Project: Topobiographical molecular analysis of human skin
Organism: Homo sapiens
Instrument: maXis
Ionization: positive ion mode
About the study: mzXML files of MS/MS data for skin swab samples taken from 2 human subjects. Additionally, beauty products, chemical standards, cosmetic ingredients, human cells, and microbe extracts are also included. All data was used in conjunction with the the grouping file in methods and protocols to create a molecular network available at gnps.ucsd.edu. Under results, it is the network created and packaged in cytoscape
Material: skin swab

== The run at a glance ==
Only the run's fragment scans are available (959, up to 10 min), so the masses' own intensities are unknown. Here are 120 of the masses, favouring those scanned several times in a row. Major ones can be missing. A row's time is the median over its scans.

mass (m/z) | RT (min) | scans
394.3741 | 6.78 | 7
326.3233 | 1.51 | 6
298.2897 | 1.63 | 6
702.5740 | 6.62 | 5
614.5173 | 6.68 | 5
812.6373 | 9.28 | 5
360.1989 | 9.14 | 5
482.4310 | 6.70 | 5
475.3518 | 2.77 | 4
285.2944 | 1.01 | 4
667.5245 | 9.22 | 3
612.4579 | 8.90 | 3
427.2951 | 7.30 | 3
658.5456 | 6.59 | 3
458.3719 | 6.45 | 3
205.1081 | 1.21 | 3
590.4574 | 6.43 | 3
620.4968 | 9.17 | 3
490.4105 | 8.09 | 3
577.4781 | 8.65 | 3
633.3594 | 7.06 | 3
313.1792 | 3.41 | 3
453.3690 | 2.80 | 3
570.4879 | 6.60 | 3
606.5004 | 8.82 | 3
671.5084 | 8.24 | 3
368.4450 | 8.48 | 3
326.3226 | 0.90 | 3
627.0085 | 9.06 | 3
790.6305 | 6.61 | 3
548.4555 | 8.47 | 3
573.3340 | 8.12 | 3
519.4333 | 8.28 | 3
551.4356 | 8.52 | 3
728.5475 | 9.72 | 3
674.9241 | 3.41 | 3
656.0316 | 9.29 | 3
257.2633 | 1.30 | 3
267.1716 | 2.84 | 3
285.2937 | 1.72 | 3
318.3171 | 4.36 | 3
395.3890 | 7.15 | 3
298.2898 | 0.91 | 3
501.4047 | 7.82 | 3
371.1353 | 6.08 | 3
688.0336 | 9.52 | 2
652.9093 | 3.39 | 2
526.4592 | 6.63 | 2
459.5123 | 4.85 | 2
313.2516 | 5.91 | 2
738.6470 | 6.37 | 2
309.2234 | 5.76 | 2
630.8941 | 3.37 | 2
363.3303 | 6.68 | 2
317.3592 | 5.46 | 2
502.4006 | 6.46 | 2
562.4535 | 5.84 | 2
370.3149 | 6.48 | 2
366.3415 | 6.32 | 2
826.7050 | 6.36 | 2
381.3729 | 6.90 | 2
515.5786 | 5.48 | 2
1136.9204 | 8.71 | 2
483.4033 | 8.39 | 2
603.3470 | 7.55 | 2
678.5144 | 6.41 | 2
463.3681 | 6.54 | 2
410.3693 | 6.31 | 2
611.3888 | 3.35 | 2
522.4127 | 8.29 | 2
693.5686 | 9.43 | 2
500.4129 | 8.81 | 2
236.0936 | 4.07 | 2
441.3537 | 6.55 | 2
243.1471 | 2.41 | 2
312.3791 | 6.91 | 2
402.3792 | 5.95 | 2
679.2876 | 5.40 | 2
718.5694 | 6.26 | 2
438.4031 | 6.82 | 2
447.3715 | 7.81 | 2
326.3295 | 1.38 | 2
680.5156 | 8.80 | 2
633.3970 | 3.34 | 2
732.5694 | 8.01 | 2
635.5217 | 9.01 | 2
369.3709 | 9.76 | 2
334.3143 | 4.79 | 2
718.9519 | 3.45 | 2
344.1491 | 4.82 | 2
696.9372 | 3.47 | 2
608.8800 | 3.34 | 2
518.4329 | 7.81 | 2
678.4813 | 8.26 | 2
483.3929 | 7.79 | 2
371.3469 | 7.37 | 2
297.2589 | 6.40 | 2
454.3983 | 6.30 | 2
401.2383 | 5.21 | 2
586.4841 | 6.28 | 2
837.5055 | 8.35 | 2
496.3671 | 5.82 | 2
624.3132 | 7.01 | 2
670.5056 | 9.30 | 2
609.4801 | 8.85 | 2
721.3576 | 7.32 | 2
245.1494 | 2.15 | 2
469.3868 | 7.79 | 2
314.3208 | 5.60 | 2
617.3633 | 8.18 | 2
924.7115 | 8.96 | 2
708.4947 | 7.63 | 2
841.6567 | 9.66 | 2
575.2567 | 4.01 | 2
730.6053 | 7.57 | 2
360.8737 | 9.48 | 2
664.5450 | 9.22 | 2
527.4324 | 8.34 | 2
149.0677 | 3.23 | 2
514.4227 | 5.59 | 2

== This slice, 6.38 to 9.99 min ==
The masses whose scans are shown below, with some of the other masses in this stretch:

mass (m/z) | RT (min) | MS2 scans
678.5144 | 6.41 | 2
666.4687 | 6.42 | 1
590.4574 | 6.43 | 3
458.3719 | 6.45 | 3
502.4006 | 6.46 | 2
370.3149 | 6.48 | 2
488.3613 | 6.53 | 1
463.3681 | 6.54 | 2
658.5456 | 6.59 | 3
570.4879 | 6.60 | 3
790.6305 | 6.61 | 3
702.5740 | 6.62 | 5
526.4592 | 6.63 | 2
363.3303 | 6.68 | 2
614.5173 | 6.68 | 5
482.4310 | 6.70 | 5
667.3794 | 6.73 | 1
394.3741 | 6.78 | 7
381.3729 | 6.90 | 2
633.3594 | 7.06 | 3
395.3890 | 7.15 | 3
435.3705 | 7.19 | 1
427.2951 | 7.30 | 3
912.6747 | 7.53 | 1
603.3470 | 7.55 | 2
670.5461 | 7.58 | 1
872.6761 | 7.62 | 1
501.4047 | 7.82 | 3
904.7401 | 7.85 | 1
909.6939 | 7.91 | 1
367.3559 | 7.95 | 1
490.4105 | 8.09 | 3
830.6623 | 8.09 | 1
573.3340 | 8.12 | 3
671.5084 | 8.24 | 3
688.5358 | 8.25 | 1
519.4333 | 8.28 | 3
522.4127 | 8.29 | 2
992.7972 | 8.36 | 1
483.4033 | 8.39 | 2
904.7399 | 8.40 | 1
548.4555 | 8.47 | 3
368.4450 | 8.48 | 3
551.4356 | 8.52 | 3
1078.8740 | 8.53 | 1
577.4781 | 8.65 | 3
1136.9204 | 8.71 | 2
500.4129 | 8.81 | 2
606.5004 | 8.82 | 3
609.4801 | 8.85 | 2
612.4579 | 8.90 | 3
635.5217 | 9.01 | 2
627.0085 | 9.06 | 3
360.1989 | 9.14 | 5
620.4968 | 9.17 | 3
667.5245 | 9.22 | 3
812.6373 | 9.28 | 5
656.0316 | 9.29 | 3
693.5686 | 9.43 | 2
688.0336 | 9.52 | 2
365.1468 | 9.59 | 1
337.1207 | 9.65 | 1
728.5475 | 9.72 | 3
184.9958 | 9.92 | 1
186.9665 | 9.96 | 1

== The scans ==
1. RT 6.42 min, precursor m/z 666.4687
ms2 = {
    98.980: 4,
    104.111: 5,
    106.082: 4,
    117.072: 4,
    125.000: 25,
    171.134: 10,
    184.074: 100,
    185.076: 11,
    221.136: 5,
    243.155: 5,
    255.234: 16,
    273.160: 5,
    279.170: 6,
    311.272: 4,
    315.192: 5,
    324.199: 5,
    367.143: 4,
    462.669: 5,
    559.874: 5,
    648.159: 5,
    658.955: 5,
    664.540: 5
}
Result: Tentative composition C34H69NO9P+.
Annotated peaks:
- 125.000 C2H6O4P+
- 311.272 C23H35+

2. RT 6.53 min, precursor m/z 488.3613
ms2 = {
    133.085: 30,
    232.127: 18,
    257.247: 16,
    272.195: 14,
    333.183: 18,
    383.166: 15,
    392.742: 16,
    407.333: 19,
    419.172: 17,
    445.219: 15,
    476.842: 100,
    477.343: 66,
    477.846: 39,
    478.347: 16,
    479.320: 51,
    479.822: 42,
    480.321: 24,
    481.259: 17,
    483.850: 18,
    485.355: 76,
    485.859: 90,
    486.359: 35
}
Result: Tentative composition C26H50NO7+. This spectrum alone may not be enough to confirm it. Some main peaks are unassigned, so the spectrum may be mixed.

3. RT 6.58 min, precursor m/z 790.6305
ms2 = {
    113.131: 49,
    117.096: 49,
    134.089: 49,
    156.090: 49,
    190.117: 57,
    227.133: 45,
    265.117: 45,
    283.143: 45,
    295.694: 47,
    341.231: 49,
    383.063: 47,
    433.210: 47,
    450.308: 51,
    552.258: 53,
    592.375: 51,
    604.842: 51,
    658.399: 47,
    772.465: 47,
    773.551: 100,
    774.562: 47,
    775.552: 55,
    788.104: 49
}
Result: Tentative composition C44H89NO8P+.

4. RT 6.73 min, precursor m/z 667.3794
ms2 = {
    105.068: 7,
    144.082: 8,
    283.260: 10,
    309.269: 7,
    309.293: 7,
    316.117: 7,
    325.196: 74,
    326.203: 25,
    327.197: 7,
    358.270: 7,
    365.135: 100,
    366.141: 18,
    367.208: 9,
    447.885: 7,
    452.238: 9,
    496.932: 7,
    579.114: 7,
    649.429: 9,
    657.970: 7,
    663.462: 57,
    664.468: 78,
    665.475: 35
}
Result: Tentative composition C34H60KO10+. Another ion of the same compound would help confirm this.
Annotated peaks:
- 105.068 C8H9+
- 283.260 C18H35O2+
- 367.208 C20H31O6+

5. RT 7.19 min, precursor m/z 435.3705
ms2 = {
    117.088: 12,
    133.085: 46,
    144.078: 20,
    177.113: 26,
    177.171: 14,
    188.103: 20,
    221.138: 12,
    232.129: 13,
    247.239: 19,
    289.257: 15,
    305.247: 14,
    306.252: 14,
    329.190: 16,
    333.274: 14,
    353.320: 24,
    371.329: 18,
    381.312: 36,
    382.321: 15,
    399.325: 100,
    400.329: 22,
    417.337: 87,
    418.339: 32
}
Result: Tentative composition C24H51O6+. A better scan would help confirm this. Some main peaks are unassigned, so the spectrum may be mixed.

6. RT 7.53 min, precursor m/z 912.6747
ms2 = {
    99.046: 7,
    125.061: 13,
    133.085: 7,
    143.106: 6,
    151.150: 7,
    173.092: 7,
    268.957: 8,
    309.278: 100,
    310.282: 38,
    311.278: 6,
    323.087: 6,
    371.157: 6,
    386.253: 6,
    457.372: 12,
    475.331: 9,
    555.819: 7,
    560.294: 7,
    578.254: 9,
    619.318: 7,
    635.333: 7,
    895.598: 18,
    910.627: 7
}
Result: Tentative composition C49H96NNaO10P+. Another ion of the same compound would help confirm this.
Annotated peaks:
- 143.106 C8H15O2+
- 173.092 C10H14NaO+
- 457.372 C25H55NaO3P+
- 560.294 C25H48NNaO9P+

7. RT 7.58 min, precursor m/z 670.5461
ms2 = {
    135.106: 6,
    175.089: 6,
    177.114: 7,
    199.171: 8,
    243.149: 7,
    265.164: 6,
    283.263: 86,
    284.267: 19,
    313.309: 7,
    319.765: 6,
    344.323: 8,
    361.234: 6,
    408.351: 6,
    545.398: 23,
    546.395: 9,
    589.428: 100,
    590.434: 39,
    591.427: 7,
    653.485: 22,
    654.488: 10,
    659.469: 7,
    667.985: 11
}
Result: Tentative composition C35H76NO10+. Some main peaks are unassigned, so the spectrum may be mixed.

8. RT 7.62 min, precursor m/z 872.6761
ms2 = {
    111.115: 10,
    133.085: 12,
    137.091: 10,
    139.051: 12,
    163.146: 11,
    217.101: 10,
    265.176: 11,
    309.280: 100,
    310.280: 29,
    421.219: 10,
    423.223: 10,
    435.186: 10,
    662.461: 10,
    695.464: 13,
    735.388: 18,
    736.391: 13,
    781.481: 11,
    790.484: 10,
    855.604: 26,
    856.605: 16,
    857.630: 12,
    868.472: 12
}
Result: Tentative composition C49H95NO9P+. Another ion of the same compound would help confirm this.

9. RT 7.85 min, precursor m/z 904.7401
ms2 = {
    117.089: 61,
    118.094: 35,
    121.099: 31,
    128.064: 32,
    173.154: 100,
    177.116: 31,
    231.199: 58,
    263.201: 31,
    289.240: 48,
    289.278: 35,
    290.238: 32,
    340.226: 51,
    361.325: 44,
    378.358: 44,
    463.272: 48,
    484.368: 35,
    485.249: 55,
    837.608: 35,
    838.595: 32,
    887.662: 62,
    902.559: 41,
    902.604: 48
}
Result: Tentative composition C58H98NO6+. A better scan would help confirm this.

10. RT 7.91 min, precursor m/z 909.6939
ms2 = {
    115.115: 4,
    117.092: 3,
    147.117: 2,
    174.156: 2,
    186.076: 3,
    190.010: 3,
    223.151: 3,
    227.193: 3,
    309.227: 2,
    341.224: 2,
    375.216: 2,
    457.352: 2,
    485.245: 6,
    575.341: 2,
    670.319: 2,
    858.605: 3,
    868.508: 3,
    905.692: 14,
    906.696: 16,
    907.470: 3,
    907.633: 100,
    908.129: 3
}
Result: Tentative composition C58H94NaO6+. Another ion of the same compound would help confirm this.

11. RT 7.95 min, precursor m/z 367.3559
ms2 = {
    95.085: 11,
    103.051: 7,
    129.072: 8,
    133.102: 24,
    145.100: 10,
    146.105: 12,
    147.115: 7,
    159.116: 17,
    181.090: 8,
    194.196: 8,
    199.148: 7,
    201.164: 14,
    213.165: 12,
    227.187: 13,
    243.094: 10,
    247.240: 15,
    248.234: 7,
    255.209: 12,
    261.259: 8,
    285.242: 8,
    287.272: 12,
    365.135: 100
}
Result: Tentative composition C24H47O2+.

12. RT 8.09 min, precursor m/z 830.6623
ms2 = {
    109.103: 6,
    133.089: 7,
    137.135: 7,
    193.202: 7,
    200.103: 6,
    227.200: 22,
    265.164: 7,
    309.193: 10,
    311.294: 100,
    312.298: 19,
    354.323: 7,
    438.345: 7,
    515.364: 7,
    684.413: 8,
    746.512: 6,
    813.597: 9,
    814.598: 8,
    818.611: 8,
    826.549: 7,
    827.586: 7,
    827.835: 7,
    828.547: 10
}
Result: A weak lead: PA 44:2, C47H89O8P, [M+NH4]+.
Annotated peaks:
- 200.103 C6H19NO4P+
- 227.200 C14H27O2+
- 311.294 C20H39O2+
- 515.364 C25H56O8P+

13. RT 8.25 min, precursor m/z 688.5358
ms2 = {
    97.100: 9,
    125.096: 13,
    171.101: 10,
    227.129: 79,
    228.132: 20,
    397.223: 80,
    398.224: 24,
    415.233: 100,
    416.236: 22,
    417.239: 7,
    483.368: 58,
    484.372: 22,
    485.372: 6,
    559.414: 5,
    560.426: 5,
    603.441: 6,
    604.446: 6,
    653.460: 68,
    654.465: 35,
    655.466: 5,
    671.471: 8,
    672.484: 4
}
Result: Tentative composition C38H74NO9+. Some main peaks are unassigned, so the spectrum may be mixed.

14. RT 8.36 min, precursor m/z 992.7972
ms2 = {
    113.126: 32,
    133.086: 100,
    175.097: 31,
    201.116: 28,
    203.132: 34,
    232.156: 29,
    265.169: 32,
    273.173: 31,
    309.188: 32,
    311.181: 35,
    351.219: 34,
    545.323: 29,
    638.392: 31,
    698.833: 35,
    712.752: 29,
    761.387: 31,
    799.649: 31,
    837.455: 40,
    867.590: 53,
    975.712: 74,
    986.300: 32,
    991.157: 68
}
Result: Tentative composition C61H111KNO6+. Another ion of the same compound would help confirm this.

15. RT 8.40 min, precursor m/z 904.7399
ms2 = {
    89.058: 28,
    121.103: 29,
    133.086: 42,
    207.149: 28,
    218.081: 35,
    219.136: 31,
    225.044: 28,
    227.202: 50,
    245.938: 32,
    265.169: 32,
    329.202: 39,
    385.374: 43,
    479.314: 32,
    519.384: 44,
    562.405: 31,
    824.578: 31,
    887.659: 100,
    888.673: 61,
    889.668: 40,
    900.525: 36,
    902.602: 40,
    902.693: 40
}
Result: Tentative composition C58H98NO6+.

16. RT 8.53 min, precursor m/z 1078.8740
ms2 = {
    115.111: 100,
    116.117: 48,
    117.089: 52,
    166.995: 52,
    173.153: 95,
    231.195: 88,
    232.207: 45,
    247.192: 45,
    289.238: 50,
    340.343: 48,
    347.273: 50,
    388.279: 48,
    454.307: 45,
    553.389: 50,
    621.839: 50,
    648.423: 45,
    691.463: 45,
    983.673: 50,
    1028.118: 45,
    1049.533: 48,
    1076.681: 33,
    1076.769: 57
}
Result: Tentative composition C71H116NO6+. A better scan would help confirm this.
Annotated peaks:
- 115.111 C7H15O+
- 117.089 C6H13O2+
- 173.153 C10H21O2+
- 231.195 C13H27O3+
- 232.207 C16H26N+
- 347.273 C26H35+
- 454.307 C32H40NO+
- 648.423 C40H58NO6+

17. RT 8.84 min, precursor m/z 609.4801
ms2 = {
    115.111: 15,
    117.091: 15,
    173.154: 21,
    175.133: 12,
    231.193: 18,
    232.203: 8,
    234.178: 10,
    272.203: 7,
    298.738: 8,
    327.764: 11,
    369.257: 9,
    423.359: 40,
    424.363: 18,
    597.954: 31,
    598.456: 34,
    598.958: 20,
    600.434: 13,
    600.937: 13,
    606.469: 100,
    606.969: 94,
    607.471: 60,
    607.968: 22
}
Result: Tentative composition C35H65N2O6+. Another ion of the same compound would help confirm this.

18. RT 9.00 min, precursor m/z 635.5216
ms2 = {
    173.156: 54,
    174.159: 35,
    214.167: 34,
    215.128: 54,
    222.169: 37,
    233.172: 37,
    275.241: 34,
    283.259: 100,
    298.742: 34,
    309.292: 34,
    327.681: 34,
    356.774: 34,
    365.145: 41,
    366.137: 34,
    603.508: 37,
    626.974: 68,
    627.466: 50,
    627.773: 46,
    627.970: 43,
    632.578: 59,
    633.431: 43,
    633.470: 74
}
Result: Tentative composition C39H71O6+. A better scan would help confirm this.

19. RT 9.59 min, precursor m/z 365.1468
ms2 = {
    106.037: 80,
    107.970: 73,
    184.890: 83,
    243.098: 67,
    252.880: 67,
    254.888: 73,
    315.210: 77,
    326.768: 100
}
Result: Tentative composition C19H22N2NaO4+. Another ion of the same compound would help confirm this.

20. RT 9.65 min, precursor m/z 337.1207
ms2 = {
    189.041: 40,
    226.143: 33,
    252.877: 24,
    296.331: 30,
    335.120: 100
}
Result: Tentative composition C16H23ClNaO4+. Another ion of the same compound would help confirm this.

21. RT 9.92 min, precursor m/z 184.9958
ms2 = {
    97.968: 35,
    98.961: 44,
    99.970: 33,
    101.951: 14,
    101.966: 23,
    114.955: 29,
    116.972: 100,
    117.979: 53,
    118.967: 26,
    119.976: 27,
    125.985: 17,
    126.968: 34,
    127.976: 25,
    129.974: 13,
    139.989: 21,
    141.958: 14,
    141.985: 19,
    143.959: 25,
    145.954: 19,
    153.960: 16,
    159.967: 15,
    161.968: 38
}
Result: Likely inorganic or metal-containing ion. A better scan would help confirm this.

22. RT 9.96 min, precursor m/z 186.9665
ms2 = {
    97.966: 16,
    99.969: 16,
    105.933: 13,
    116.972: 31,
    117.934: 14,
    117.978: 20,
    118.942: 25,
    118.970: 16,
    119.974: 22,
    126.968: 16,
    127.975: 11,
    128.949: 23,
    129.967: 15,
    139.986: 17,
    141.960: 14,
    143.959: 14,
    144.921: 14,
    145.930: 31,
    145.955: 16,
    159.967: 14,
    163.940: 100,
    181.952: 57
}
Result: Likely inorganic or metal-containing ion.

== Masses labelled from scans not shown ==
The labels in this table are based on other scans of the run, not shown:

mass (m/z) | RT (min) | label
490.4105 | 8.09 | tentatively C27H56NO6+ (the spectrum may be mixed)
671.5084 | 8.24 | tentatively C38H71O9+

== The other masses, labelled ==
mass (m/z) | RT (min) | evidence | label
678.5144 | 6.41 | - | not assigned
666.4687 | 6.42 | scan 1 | tentatively C34H69NO9P+
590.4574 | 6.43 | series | likely a PEG-type polymer or detergent, in a series with steps of C2H4O
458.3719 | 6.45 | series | likely a PEG-type polymer or detergent, in a series with steps of C2H4O
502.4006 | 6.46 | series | likely a PEG-type polymer or detergent, in a series with steps of C2H4O
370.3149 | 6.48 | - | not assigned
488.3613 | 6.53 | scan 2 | tentatively C26H50NO7+ (the spectrum may be mixed)
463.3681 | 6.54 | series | likely a PEG-type polymer or detergent, in a series with steps of C2H4O
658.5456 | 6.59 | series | likely a PEG-type polymer or detergent, in a series with steps of C2H4O
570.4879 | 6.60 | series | likely a PEG-type polymer or detergent, in a series with steps of C2H4O
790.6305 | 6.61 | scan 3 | tentatively C44H89NO8P+, in a PEG-type series, so probably a contaminant
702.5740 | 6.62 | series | likely a PEG-type polymer or detergent, in a series with steps of C2H4O
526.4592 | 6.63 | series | likely a PEG-type polymer or detergent, in a series with steps of C2H4O
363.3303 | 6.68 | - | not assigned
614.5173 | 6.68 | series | likely a PEG-type polymer or detergent, in a series with steps of C2H4O
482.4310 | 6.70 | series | likely a PEG-type polymer or detergent, in a series with steps of C2H4O
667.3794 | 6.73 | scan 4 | tentatively C34H60KO10+
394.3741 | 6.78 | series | likely a PEG-type polymer or detergent, in a series with steps of C2H4O
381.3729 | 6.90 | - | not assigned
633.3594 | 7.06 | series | likely a PEG-type polymer or detergent, in a series with steps of C2H4O
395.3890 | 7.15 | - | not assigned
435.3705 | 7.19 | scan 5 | tentatively C24H51O6+ (the spectrum may be mixed)
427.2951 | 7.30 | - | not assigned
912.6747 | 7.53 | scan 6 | tentatively C49H96NNaO10P+
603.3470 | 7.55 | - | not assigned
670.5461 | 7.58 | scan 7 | tentatively C35H76NO10+ (the spectrum may be mixed)
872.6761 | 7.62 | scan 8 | tentatively C49H95NO9P+
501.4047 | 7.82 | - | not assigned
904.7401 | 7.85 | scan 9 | tentatively C58H98NO6+
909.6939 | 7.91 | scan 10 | tentatively C58H94NaO6+
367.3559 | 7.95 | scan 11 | tentatively C24H47O2+
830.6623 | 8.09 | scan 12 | tentatively PA 44:2, C47H89O8P [M+NH4]+
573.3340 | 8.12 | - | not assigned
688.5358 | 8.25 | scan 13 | tentatively C38H74NO9+ (the spectrum may be mixed)
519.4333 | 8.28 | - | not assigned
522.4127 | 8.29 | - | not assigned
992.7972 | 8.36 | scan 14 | tentatively C61H111KNO6+
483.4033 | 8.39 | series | likely a PEG-type polymer or detergent, in a series with steps of C2H4O
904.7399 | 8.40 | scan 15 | tentatively C58H98NO6+
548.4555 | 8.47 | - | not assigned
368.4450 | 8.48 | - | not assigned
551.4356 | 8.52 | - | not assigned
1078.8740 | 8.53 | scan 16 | tentatively C71H116NO6+
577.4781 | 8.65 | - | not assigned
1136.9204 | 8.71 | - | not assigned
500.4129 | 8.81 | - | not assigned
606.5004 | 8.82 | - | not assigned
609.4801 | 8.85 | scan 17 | tentatively C35H65N2O6+
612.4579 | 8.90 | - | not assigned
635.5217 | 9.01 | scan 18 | tentatively C39H71O6+
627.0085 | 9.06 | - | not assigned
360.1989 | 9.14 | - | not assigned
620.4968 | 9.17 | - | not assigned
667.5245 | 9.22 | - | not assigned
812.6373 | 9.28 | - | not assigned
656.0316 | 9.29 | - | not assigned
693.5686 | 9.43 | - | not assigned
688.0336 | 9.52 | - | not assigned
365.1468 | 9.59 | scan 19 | tentatively C19H22N2NaO4+
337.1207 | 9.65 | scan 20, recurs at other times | tentatively C16H23ClNaO4+ (perhaps background, or a peak's tail)
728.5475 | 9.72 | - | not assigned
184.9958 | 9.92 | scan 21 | probably an inorganic or metal-containing ion
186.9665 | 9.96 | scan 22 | probably an inorganic or metal-containing ion